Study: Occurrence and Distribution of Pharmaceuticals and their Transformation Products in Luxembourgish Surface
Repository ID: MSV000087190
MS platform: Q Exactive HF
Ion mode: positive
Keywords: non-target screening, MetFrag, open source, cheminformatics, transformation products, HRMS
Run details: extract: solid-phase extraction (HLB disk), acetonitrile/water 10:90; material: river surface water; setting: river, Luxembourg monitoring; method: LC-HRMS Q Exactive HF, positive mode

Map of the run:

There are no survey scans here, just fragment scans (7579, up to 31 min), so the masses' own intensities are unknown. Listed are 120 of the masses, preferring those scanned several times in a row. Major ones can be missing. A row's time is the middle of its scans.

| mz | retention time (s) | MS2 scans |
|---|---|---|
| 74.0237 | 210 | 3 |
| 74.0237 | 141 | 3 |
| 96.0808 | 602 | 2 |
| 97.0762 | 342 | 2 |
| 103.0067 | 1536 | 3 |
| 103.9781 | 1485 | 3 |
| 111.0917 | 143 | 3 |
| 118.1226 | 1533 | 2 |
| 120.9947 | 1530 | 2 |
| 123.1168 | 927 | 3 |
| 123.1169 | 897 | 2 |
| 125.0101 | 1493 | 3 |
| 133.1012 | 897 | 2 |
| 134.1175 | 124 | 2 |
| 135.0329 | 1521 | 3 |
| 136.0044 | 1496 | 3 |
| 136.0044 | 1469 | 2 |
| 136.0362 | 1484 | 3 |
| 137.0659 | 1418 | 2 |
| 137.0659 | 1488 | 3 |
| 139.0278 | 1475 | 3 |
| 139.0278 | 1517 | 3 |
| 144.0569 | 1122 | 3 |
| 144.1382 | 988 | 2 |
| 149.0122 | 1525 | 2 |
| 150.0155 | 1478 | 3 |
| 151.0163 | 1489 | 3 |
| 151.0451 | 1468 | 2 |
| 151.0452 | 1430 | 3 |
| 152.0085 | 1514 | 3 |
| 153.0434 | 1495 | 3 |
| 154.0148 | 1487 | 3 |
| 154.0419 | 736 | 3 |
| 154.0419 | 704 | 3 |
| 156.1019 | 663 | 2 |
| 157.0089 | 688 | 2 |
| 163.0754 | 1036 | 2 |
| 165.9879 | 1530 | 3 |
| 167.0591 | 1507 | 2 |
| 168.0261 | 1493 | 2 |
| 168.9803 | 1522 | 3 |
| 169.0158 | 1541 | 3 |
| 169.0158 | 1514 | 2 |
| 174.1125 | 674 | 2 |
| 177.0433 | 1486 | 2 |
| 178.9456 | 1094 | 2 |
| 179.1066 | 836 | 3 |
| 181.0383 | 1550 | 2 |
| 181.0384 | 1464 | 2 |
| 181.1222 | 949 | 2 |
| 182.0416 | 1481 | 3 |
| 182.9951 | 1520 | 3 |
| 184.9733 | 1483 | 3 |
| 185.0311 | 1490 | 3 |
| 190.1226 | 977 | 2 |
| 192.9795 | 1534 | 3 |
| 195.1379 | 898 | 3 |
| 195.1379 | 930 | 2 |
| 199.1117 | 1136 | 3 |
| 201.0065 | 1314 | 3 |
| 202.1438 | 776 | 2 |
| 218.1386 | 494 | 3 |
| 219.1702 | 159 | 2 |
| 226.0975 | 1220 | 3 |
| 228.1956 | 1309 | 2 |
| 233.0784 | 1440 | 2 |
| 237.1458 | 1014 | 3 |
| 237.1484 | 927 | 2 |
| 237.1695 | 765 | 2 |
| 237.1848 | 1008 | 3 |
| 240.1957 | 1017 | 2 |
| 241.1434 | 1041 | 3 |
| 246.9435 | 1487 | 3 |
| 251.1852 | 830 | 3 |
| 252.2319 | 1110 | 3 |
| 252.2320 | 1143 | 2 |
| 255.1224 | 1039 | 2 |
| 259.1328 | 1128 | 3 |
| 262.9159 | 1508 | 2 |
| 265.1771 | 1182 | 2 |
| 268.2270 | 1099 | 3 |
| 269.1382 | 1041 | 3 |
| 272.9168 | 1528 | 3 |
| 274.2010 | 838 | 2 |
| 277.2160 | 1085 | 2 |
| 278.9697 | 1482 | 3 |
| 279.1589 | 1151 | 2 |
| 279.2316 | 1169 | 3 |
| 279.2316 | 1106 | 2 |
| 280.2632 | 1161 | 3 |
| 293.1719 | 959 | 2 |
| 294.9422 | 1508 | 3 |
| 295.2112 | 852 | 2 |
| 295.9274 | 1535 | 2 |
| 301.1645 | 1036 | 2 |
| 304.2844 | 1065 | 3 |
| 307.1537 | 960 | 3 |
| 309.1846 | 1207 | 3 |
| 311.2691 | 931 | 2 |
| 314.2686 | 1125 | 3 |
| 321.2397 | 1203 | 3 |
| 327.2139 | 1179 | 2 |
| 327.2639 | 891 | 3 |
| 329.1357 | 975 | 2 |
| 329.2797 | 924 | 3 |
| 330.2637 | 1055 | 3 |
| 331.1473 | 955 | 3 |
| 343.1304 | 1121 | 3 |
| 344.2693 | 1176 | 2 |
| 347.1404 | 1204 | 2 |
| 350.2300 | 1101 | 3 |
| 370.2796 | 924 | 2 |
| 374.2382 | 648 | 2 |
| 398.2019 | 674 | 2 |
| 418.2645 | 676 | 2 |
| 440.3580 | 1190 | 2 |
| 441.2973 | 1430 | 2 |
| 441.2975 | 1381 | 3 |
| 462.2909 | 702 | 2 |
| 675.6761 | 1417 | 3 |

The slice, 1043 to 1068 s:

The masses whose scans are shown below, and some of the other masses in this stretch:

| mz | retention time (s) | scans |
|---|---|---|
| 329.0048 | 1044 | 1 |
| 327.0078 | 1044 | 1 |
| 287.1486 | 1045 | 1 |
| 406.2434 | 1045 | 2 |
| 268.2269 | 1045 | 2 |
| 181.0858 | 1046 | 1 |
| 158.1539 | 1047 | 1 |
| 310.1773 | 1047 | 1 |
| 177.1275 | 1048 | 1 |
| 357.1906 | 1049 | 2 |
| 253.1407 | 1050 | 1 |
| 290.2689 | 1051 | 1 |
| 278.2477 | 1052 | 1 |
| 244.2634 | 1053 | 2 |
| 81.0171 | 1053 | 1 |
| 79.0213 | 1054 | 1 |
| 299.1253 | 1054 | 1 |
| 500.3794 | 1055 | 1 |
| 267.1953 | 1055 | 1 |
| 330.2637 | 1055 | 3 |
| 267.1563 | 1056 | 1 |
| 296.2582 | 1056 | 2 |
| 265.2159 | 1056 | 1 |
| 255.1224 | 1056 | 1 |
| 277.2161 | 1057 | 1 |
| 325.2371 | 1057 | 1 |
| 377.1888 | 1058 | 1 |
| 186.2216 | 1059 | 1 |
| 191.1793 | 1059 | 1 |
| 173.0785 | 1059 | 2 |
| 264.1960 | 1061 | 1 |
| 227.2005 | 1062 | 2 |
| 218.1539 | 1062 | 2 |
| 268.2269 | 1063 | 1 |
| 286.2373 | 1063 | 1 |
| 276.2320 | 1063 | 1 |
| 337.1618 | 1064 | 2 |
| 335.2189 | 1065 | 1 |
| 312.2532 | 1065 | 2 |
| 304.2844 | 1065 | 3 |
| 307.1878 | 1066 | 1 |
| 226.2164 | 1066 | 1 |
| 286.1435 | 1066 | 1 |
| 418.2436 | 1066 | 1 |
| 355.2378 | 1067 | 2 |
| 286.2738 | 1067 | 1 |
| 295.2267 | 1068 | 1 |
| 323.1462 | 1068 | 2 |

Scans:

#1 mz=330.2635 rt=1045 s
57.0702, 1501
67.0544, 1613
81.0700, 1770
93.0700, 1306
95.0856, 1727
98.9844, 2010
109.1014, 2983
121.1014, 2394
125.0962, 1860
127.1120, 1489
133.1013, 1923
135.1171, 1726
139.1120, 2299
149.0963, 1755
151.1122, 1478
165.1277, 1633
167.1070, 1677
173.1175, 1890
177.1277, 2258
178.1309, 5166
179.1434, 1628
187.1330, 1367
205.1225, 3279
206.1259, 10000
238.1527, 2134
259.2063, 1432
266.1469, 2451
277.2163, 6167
C18H36NO4+; most likely C18H32O4 as [M+NH4]+. No structure assigned.
Fragment ions: m/z 57.0702 C4H9+; m/z 67.0544 C5H7+; m/z 81.0700 C6H9+; m/z 93.0700 C7H9+; m/z 95.0856 C7H11+; m/z 109.1014 C8H13+; m/z 121.1014 C9H13+; m/z 125.0962 C8H13O+; m/z 127.1120 C8H15O+; m/z 133.1013 C10H13+; m/z 135.1171 C10H15+; m/z 139.1120 C9H15O+ (C9H21NO3 lost); m/z 149.0963 C10H13O+; m/z 151.1122 C10H15O+; m/z 165.1277 C11H17O+; m/z 167.1070 C10H15O2+; m/z 173.1175 C9H17O3+ (C9H19NO lost); m/z 177.1277 C12H17O+; m/z 179.1434 C12H19O+; m/z 187.1330 C10H19O3+ (C8H17NO lost); m/z 259.2063 C18H27O+; m/z 277.2163 C18H29O2+ (2 H2O + NH3 lost)

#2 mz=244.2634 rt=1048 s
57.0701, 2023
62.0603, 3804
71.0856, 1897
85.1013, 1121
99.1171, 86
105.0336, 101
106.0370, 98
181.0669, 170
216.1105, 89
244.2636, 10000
Ion formula C15H34NO+; adduct and structure open.
Fragment ions: m/z 57.0701 C4H9+ (C11H25NO lost); m/z 62.0603 C2H8NO+ (C13H26 lost); m/z 71.0856 C5H11+ (C10H23NO lost); m/z 85.1013 C6H13+ (C9H21NO lost); m/z 244.2636 precursor

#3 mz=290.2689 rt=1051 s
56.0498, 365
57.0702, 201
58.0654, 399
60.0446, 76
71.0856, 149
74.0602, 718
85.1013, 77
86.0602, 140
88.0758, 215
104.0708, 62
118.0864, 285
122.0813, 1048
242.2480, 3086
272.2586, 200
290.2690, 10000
C16H36NO3+; most likely C16H35NO3 as [M+H]+. No structure assigned. Class: Organonitrogen compounds.
Structure candidates for C16H35NO3 [M+H]+, most likely first: N,N-bis(2-hydroxyethyl)dodecan-1-amine oxide, CCCCCCCCCCCC[N+]([O-])(CCO)CCO, p=0.49; something else, p=0.51
Fragment ions: m/z 56.0498 C3H6N+; m/z 57.0702 C4H9+; m/z 58.0654 C3H8N+; m/z 71.0856 C5H11+; m/z 74.0602 C3H8NO+; m/z 86.0602 C4H8NO+; m/z 88.0758 C4H10NO+; m/z 118.0864 C5H12NO2+ (C11H24O lost); m/z 122.0813 C4H12NO3+ (C12H24 lost); m/z 242.2480 C15H32NO+ (CH4O2 lost); m/z 272.2586 C16H34NO2+ (H2O lost); m/z 290.2690 precursor

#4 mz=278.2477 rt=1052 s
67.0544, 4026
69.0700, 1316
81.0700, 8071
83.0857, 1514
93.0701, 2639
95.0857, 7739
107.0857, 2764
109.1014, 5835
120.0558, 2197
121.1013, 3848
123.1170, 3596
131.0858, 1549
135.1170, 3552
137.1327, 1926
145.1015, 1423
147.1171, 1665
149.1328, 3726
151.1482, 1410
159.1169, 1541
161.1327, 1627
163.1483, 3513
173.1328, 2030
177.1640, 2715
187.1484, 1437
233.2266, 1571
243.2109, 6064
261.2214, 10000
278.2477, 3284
Ion formula C18H32NO+; adduct and structure open.
Fragment ions: m/z 67.0544 C5H7+; m/z 69.0700 C5H9+; m/z 81.0700 C6H9+ (C12H23NO lost); m/z 83.0857 C6H11+ (C12H21NO lost); m/z 93.0701 C7H9+ (C11H23NO lost); m/z 95.0857 C7H11+ (C11H21NO lost); m/z 107.0857 C8H11+ (C10H21NO lost); m/z 109.1014 C8H13+ (C10H19NO lost); m/z 121.1013 C9H13+ (C9H19NO lost); m/z 123.1170 C9H15+ (C9H17NO lost); m/z 131.0858 C10H11+; m/z 135.1170 C10H15+ (C8H17NO lost); m/z 137.1327 C10H17+ (C8H15NO lost); m/z 145.1015 C11H13+; m/z 147.1171 C11H15+ (C7H17NO lost); m/z 149.1328 C11H17+ (C7H15NO lost); m/z 151.1482 C11H19+ (C7H13NO lost); m/z 161.1327 C12H17+ (C6H15NO lost); m/z 163.1483 C12H19+ (C6H13NO lost); m/z 177.1640 C13H21+ (C5H11NO lost); m/z 233.2266 C17H29+ (CH3NO lost); m/z 243.2109 C18H27+ (H2O + NH3 lost); m/z 261.2214 C18H29O+ (NH3 lost); m/z 278.2477 precursor

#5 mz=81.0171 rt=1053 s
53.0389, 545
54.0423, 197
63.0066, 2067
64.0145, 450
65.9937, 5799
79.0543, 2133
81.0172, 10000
Precursor loses H2O to 63.0066.

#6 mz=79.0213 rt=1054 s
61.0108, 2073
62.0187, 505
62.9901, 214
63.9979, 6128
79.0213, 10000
Best structure, with high confidence: Dimethyl sulfoxide, C[S+](C)[O-] (C2H6OS, [M+H]+).
Structure candidates for C2H6OS [M+H]+, most likely first: Dimethyl sulfoxide, C[S+](C)[O-], p=0.90; something else, p=0.10
Fragment ions: m/z 61.0108 C2H5S+ (H2O lost); m/z 79.0213 precursor

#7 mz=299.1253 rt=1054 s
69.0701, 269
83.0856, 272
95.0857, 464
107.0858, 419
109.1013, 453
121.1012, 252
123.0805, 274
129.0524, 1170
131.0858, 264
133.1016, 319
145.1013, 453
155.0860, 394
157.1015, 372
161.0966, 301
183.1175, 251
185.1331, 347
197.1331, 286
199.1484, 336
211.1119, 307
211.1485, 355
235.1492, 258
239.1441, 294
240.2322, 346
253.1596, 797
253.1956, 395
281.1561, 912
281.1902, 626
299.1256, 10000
Ion formula C16H20NaO4+; adduct and structure open. This ion alone may not settle the call.
Fragment ions: m/z 69.0701 C5H9+; m/z 83.0856 C6H11+; m/z 95.0857 C7H11+; m/z 107.0858 C8H11+ (C8H9NaO4 lost); m/z 109.1013 C8H13+ (C8H7NaO4 lost); m/z 121.1012 C9H13+ (C7H7NaO4 lost); m/z 123.0805 C8H11O+ (C8H9NaO3 lost); m/z 129.0524 C4H10NaO3+ (C12H10O lost); m/z 131.0858 C10H11+ (C6H9NaO4 lost); m/z 133.1016 C10H13+ (C6H7NaO4 lost); m/z 145.1013 C11H13+ (C5H7NaO4 lost); m/z 155.0860 C12H11+ (C4H9NaO4 lost); m/z 157.1015 C12H13+ (C4H7NaO4 lost); m/z 161.0966 C11H13O+ (C5H7NaO3 lost); m/z 183.1175 C14H15+ (C2H5NaO4 lost); m/z 185.1331 C14H17+ (C2H3NaO4 lost); m/z 197.1331 C15H17+ (CH3NaO4 lost); m/z 211.1119 C15H15O+; m/z 299.1256 precursor

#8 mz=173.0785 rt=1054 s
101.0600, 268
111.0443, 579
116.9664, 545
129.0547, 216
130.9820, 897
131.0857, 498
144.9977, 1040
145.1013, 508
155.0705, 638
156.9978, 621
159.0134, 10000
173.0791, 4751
Best ion formula, uncertain: C6H14NaO4+. This ion alone may not settle the call. Some main peaks are unassigned, so the spectrum may be mixed.

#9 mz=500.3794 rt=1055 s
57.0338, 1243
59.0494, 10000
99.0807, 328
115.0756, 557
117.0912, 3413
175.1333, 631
Likely PPG (8), CC(O)COC(C)COC(C)COC(C)COC(C)COC(C)COC(C)COC(C)CO (C24H50O9, [M+NH4]+). Class: Organooxygen compounds.
Structure candidates for C24H50O9 [M+NH4]+, most likely first: PPG (8), CC(O)COC(C)COC(C)COC(C)COC(C)COC(C)COC(C)COC(C)CO, p=0.72; CC(O)COC(C)COC(C)COC(C)COCC(C)OCC(C)OCC(C)OCC(C)O, p=0.06; something else, p=0.22
Fragment ions: m/z 57.0338 C3H5O+; m/z 59.0494 C3H7O+; m/z 115.0756 C6H11O2+; m/z 117.0912 C6H13O2+; m/z 175.1333 C9H19O3+

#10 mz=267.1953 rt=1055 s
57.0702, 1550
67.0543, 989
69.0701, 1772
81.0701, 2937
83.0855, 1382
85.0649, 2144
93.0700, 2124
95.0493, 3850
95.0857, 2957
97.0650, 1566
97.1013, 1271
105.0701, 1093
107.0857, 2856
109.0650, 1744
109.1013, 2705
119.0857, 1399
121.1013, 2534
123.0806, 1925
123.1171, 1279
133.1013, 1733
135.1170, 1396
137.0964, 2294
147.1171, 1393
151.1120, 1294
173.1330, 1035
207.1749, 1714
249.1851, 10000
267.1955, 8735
Ion formula C16H27O3+; adduct and structure open.
Fragment ions: m/z 57.0702 C4H9+; m/z 67.0543 C5H7+; m/z 69.0701 C5H9+ (C11H18O3 lost); m/z 81.0701 C6H9+ (C10H18O3 lost); m/z 83.0855 C6H11+ (C10H16O3 lost); m/z 85.0649 C5H9O+ (C11H18O2 lost); m/z 93.0700 C7H9+ (C9H18O3 lost); m/z 95.0493 C6H7O+ (C10H20O2 lost); m/z 95.0857 C7H11+ (C9H16O3 lost); m/z 97.0650 C6H9O+ (C10H18O2 lost); m/z 97.1013 C7H13+ (C9H14O3 lost); m/z 105.0701 C8H9+ (C8H18O3 lost); m/z 107.0857 C8H11+ (C8H16O3 lost); m/z 109.0650 C7H9O+ (C9H18O2 lost); m/z 109.1013 C8H13+ (C8H14O3 lost); m/z 119.0857 C9H11+ (C7H16O3 lost); m/z 121.1013 C9H13+ (C7H14O3 lost); m/z 123.0806 C8H11O+ (C8H16O2 lost); m/z 123.1171 C9H15+ (C7H12O3 lost); m/z 133.1013 C10H13+ (C6H14O3 lost); m/z 135.1170 C10H15+ (C6H12O3 lost); m/z 137.0964 C9H13O+ (C7H14O2 lost); m/z 147.1171 C11H15+ (C5H12O3 lost); m/z 151.1120 C10H15O+ (C6H12O2 lost); m/z 173.1330 C13H17+; m/z 207.1749 C14H23O+ (C2H4O2 lost); m/z 249.1851 C16H25O2+ (H2O lost); m/z 267.1955 precursor

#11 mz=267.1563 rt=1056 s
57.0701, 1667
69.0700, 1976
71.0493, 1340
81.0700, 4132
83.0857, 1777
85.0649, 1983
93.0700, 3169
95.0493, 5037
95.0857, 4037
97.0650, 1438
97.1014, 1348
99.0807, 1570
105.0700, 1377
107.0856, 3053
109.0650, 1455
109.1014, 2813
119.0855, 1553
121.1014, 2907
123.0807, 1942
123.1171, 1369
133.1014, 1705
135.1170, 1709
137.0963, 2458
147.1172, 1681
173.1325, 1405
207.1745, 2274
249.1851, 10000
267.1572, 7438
C13H24NaO4+; most likely C13H24O4 as [M+Na]+. No structure assigned.
Structure candidates for C13H24O4 [M+Na]+, most likely first: Brassylic acid, O=C(O)CCCCCCCCCCCC(=O)O, p=0.13; 12-methoxy-12-oxododecanoic acid, COC(=O)CCCCCCCCCCC(=O)O, p=0.05; something else, p=0.82
Fragment ions: m/z 57.0701 C4H9+; m/z 69.0700 C5H9+ (C8H15NaO4 lost); m/z 71.0493 C4H7O+ (C9H17NaO3 lost); m/z 81.0700 C6H9+ (C7H15NaO4 lost); m/z 83.0857 C6H11+ (C7H13NaO4 lost); m/z 85.0649 C5H9O+ (C8H15NaO3 lost); m/z 93.0700 C7H9+; m/z 95.0493 C6H7O+; m/z 95.0857 C7H11+ (C6H13NaO4 lost); m/z 97.0650 C6H9O+ (C7H15NaO3 lost); m/z 97.1014 C7H13+ (C6H11NaO4 lost); m/z 99.0807 C6H11O+ (C7H13NaO3 lost); m/z 105.0700 C8H9+; m/z 107.0856 C8H11+; m/z 109.0650 C7H9O+; m/z 109.1014 C8H13+ (C5H11NaO4 lost); m/z 119.0855 C9H11+; m/z 121.1014 C9H13+; m/z 123.0807 C8H11O+; m/z 123.1171 C9H15+ (C4H9NaO4 lost); m/z 133.1014 C10H13+; m/z 135.1170 C10H15+; m/z 137.0963 C9H13O+; m/z 147.1172 C11H15+; m/z 173.1325 C13H17+; m/z 267.1572 precursor

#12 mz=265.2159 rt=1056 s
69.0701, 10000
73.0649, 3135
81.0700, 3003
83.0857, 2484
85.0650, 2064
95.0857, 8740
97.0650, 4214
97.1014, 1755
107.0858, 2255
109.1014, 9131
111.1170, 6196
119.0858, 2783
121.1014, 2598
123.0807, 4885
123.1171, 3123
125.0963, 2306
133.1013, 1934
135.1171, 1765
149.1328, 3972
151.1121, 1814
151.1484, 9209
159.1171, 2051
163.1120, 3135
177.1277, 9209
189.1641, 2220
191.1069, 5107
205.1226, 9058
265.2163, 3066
Ion formula C17H29O2+; adduct and structure open.
Fragment ions: m/z 69.0701 C5H9+ (C12H20O2 lost); m/z 73.0649 C4H9O+ (C13H20O lost); m/z 81.0700 C6H9+ (C11H20O2 lost); m/z 83.0857 C6H11+ (C11H18O2 lost); m/z 85.0650 C5H9O+ (C12H20O lost); m/z 95.0857 C7H11+ (C10H18O2 lost); m/z 97.0650 C6H9O+ (C11H20O lost); m/z 97.1014 C7H13+ (C10H16O2 lost); m/z 107.0858 C8H11+ (C9H18O2 lost); m/z 109.1014 C8H13+ (C9H16O2 lost); m/z 111.1170 C8H15+ (C9H14O2 lost); m/z 119.0858 C9H11+ (C8H18O2 lost); m/z 121.1014 C9H13+ (C8H16O2 lost); m/z 123.0807 C8H11O+ (C9H18O lost); m/z 123.1171 C9H15+ (C8H14O2 lost); m/z 125.0963 C8H13O+ (C9H16O lost); m/z 133.1013 C10H13+ (C7H16O2 lost); m/z 135.1171 C10H15+ (C7H14O2 lost); m/z 149.1328 C11H17+ (C6H12O2 lost); m/z 151.1121 C10H15O+ (C7H14O lost); m/z 151.1484 C11H19+ (C6H10O2 lost); m/z 163.1120 C11H15O+ (C6H14O lost); m/z 177.1277 C12H17O+ (C5H12O lost); m/z 189.1641 C14H21+ (C3H8O2 lost); m/z 265.2163 precursor

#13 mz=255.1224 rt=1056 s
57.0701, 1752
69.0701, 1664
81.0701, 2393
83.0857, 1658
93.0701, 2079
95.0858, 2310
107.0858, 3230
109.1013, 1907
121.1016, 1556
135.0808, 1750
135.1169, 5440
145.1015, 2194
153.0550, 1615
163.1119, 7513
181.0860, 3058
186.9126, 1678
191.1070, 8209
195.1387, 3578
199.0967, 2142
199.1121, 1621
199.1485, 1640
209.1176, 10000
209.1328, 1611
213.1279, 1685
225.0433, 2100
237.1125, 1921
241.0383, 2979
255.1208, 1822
C13H19O5+; most likely C13H18O5 as [M+H]+. No structure assigned.
Fragment ions: m/z 57.0701 C4H9+ (C9H10O5 lost); m/z 69.0701 C5H9+ (C8H10O5 lost); m/z 81.0701 C6H9+ (C7H10O5 lost); m/z 83.0857 C6H11+ (C7H8O5 lost); m/z 93.0701 C7H9+ (C6H10O5 lost); m/z 95.0858 C7H11+ (C6H8O5 lost); m/z 107.0858 C8H11+ (C5H8O5 lost); m/z 109.1013 C8H13+ (C5H6O5 lost); m/z 121.1016 C9H13+ (C4H6O5 lost); m/z 135.0808 C9H11O+ (C4H8O4 lost); m/z 135.1169 C10H15+ (C3H4O5 lost); m/z 145.1015 C11H13+ (C2H6O5 lost); m/z 153.0550 C8H9O3+ (C5H10O2 lost); m/z 163.1119 C11H15O+ (C2H4O4 lost); m/z 181.0860 C10H13O3+ (C3H6O2 lost); m/z 191.1070 C12H15O2+ (CH2O2 + H2O lost); m/z 199.0967 C10H15O4+ (C3H4O lost); m/z 209.1176 C12H17O3+ (CH2O2 lost); m/z 237.1125 C13H17O4+ (H2O lost); m/z 255.1208 precursor

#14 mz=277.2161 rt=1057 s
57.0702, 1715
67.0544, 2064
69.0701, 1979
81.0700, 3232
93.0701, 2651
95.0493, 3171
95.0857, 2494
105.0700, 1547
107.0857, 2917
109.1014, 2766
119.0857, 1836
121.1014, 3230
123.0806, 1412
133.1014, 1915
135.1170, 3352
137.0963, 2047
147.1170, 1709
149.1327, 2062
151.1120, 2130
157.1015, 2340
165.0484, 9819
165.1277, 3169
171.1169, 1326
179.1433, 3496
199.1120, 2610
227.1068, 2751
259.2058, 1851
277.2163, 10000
This mass peaks at the same time as that of scan 1, and the two masses fit one molecule, C18H32O4, as [M+NH4]+ there and [M+H-2H2O]+ here. The ion is then C18H29O2+.
Fragment ions: m/z 57.0702 C4H9+; m/z 67.0544 C5H7+; m/z 69.0701 C5H9+; m/z 81.0700 C6H9+ (C12H20O2 lost); m/z 93.0701 C7H9+ (C11H20O2 lost); m/z 95.0493 C6H7O+ (C12H22O lost); m/z 95.0857 C7H11+ (C11H18O2 lost); m/z 105.0700 C8H9+ (C10H20O2 lost); m/z 107.0857 C8H11+ (C10H18O2 lost); m/z 109.1014 C8H13+ (C10H16O2 lost); m/z 119.0857 C9H11+ (C9H18O2 lost); m/z 121.1014 C9H13+ (C9H16O2 lost); m/z 123.0806 C8H11O+ (C10H18O lost); m/z 133.1014 C10H13+ (C8H16O2 lost); m/z 135.1170 C10H15+ (C8H14O2 lost); m/z 137.0963 C9H13O+ (C9H16O lost); m/z 147.1170 C11H15+ (C7H14O2 lost); m/z 149.1327 C11H17+ (C7H12O2 lost); m/z 151.1120 C10H15O+ (C8H14O lost); m/z 165.1277 C11H17O+ (C7H12O lost); m/z 179.1433 C12H19O+ (C6H10O lost); m/z 259.2058 C18H27O+ (H2O lost); m/z 277.2163 precursor

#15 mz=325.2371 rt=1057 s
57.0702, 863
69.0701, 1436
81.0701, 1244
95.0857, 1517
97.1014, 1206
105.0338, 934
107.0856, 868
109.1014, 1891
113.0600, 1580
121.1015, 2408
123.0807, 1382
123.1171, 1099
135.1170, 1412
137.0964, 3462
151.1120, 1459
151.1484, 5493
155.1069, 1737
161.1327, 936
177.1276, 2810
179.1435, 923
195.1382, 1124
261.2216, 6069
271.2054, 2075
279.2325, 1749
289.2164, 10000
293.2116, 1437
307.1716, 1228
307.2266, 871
Ion formula C19H33O4+; adduct and structure open.
Fragment ions: m/z 57.0702 C4H9+; m/z 69.0701 C5H9+; m/z 81.0701 C6H9+; m/z 95.0857 C7H11+; m/z 97.1014 C7H13+; m/z 105.0338 C7H5O+; m/z 107.0856 C8H11+; m/z 109.1014 C8H13+; m/z 113.0600 C6H9O2+; m/z 121.1015 C9H13+; m/z 123.0807 C8H11O+; m/z 123.1171 C9H15+; m/z 135.1170 C10H15+ (C9H18O4 lost); m/z 137.0964 C9H13O+ (C10H20O3 lost); m/z 151.1120 C10H15O+ (C9H18O3 lost); m/z 151.1484 C11H19+ (C8H14O4 lost); m/z 155.1069 C9H15O2+ (C10H18O2 lost); m/z 161.1327 C12H17+ (C7H16O4 lost); m/z 177.1276 C12H17O+ (C7H16O3 lost); m/z 179.1435 C12H19O+ (C7H14O3 lost); m/z 195.1382 C12H19O2+ (C7H14O2 lost); m/z 261.2216 C18H29O+ (CH2O2 + H2O lost); m/z 271.2054 C19H27O+ (3 H2O lost); m/z 279.2325 C18H31O2+ (CH2O2 lost); m/z 289.2164 C19H29O2+ (2 H2O lost); m/z 293.2116 C18H29O3+ (CH4O lost); m/z 307.2266 C19H31O3+ (H2O lost)

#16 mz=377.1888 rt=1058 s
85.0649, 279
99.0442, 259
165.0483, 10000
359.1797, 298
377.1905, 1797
Candidate ion formulas, none certain: C20H29N2O3S+ 0.58. Top candidate: [M+H]+ of C20H28N2O3S.

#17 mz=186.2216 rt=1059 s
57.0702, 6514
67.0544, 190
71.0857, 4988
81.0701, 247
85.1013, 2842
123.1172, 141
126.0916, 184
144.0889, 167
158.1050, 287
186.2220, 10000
Ion formula C12H28N+; adduct and structure open. Class: Organonitrogen compounds.
Fragment ions: m/z 57.0702 C4H9+ (C8H19N lost); m/z 71.0857 C5H11+ (C7H17N lost); m/z 85.1013 C6H13+ (C6H15N lost); m/z 186.2220 precursor

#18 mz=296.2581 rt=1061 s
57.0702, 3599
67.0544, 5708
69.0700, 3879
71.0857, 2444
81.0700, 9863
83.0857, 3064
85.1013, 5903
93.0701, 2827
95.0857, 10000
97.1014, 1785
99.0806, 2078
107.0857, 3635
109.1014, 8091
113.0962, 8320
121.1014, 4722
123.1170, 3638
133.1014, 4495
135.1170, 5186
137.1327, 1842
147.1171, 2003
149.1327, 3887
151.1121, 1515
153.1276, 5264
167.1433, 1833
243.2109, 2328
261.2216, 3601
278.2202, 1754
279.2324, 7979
Ion formula C18H34NO2+; adduct and structure open.
Fragment ions: m/z 57.0702 C4H9+; m/z 67.0544 C5H7+; m/z 69.0700 C5H9+; m/z 71.0857 C5H11+; m/z 81.0700 C6H9+; m/z 83.0857 C6H11+; m/z 85.1013 C6H13+; m/z 93.0701 C7H9+; m/z 95.0857 C7H11+; m/z 97.1014 C7H13+ (C11H21NO2 lost); m/z 99.0806 C6H11O+ (C12H23NO lost); m/z 107.0857 C8H11+ (C10H23NO2 lost); m/z 109.1014 C8H13+ (C10H21NO2 lost); m/z 113.0962 C7H13O+ (C11H21NO lost); m/z 121.1014 C9H13+ (C9H21NO2 lost); m/z 123.1170 C9H15+ (C9H19NO2 lost); m/z 133.1014 C10H13+; m/z 135.1170 C10H15+ (C8H19NO2 lost); m/z 137.1327 C10H17+ (C8H17NO2 lost); m/z 147.1171 C11H15+; m/z 149.1327 C11H17+ (C7H17NO2 lost); m/z 151.1121 C10H15O+ (C8H19NO lost); m/z 153.1276 C10H17O+ (C8H17NO lost); m/z 167.1433 C11H19O+ (C7H15NO lost); m/z 243.2109 C18H27+ (2 H2O + NH3 lost); m/z 261.2216 C18H29O+ (H2O + NH3 lost); m/z 279.2324 C18H31O2+ (NH3 lost)

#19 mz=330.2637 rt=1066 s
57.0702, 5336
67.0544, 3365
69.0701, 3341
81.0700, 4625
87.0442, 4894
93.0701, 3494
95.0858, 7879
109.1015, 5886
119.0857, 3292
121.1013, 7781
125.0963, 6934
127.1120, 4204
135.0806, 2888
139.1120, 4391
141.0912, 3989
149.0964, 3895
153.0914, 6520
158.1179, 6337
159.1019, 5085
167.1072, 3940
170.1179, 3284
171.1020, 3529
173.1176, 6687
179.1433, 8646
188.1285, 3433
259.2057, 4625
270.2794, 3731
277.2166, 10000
Ion formula C18H36NO4+; adduct and structure open.
Fragment ions: m/z 57.0702 C4H9+; m/z 67.0544 C5H7+; m/z 69.0701 C5H9+; m/z 81.0700 C6H9+; m/z 87.0442 C4H7O2+; m/z 93.0701 C7H9+; m/z 95.0858 C7H11+; m/z 109.1015 C8H13+; m/z 119.0857 C9H11+; m/z 121.1013 C9H13+; m/z 125.0963 C8H13O+; m/z 127.1120 C8H15O+; m/z 135.0806 C9H11O+; m/z 139.1120 C9H15O+ (C9H21NO3 lost); m/z 141.0912 C8H13O2+ (C10H23NO2 lost); m/z 149.0964 C10H13O+; m/z 153.0914 C9H13O2+; m/z 158.1179 C8H16NO2+ (C10H20O2 lost); m/z 159.1019 C8H15O3+ (C10H21NO lost); m/z 167.1072 C10H15O2+; m/z 170.1179 C9H16NO2+ (C9H20O2 lost); m/z 171.1020 C9H15O3+ (C9H21NO lost); m/z 173.1176 C9H17O3+ (C9H19NO lost); m/z 179.1433 C12H19O+; m/z 188.1285 C9H18NO3+ (C9H18O lost); m/z 259.2057 C18H27O+; m/z 277.2166 C18H29O2+ (2 H2O + NH3 lost)

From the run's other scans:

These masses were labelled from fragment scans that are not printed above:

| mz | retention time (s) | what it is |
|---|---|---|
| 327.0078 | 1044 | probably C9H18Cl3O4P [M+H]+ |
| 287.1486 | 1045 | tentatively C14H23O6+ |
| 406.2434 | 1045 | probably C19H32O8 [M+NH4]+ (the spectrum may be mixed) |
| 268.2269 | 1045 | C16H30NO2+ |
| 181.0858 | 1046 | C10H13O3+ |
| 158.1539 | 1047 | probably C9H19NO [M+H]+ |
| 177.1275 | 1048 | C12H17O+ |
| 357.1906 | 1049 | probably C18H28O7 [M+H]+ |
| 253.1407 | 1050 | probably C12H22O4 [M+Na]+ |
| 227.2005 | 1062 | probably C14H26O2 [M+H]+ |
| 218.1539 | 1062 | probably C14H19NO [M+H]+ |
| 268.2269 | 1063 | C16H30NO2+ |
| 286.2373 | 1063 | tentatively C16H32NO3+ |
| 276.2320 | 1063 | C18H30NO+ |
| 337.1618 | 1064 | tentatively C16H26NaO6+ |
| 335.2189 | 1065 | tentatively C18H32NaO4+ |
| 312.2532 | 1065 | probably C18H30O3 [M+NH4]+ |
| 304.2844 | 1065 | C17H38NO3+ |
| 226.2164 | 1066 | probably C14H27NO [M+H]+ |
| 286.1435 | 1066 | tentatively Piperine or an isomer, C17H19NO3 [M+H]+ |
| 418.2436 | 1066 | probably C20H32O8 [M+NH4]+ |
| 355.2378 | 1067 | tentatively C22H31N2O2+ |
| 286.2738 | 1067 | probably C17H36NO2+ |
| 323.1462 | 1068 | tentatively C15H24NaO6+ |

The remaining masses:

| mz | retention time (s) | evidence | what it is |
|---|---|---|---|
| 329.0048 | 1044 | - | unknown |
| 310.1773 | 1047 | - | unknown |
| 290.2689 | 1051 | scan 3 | probably C16H35NO3 [M+H]+ |
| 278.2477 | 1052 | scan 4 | C18H32NO+ |
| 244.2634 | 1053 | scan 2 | C15H34NO+ |
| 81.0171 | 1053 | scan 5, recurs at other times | unknown (perhaps background, or a peak's tail) |
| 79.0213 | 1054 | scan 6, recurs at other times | Dimethyl sulfoxide, C2H6OS [M+H]+, usually a lab contaminant (perhaps background, or a peak's tail) |
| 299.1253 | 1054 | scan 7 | probably C16H20NaO4+ |
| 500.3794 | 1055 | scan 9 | likely PPG (8), C24H50O9 [M+NH4]+, usually a lab contaminant |
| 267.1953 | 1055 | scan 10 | C16H27O3+ |
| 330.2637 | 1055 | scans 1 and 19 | probably C18H32O4 [M+NH4]+ |
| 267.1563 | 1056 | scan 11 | probably C13H24O4 [M+Na]+ |
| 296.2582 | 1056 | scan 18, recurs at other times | C18H34NO2+ (perhaps background, or a peak's tail) |
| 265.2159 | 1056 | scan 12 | C17H29O2+ |
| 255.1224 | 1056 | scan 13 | probably C13H18O5 [M+H]+ |
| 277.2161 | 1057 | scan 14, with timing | probably [M+H-2H2O]+ of the molecule that gives 330.2637 (C18H32O4) |
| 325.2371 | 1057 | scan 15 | C19H33O4+ |
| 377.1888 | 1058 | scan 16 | unknown |
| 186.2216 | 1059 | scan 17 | C12H28N+ |
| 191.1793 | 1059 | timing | probably [M+H-2H2O]+ of the molecule that gives 227.2005 (C14H26O2) |
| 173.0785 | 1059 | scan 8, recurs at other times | tentatively C6H14NaO4+ (the spectrum may be mixed) (perhaps background, or a peak's tail) |
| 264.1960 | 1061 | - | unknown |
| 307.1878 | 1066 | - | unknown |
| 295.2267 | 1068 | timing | probably [M+H]+ of the molecule that gives 312.2532 (C18H30O3) |

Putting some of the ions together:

- At 1055 s, 2 masses probably come from one molecule, C18H32O4: 330.2637 [M+NH4]+ and 277.2161 [M+H-2H2O]+.
- At 1062 s, 2 masses probably come from one molecule, C14H26O2: 227.2005 [M+H]+ and 191.1793 [M+H-2H2O]+.
- At 1065 s, 2 masses probably come from one molecule, C18H30O3: 312.2532 [M+NH4]+ and 295.2267 [M+H]+.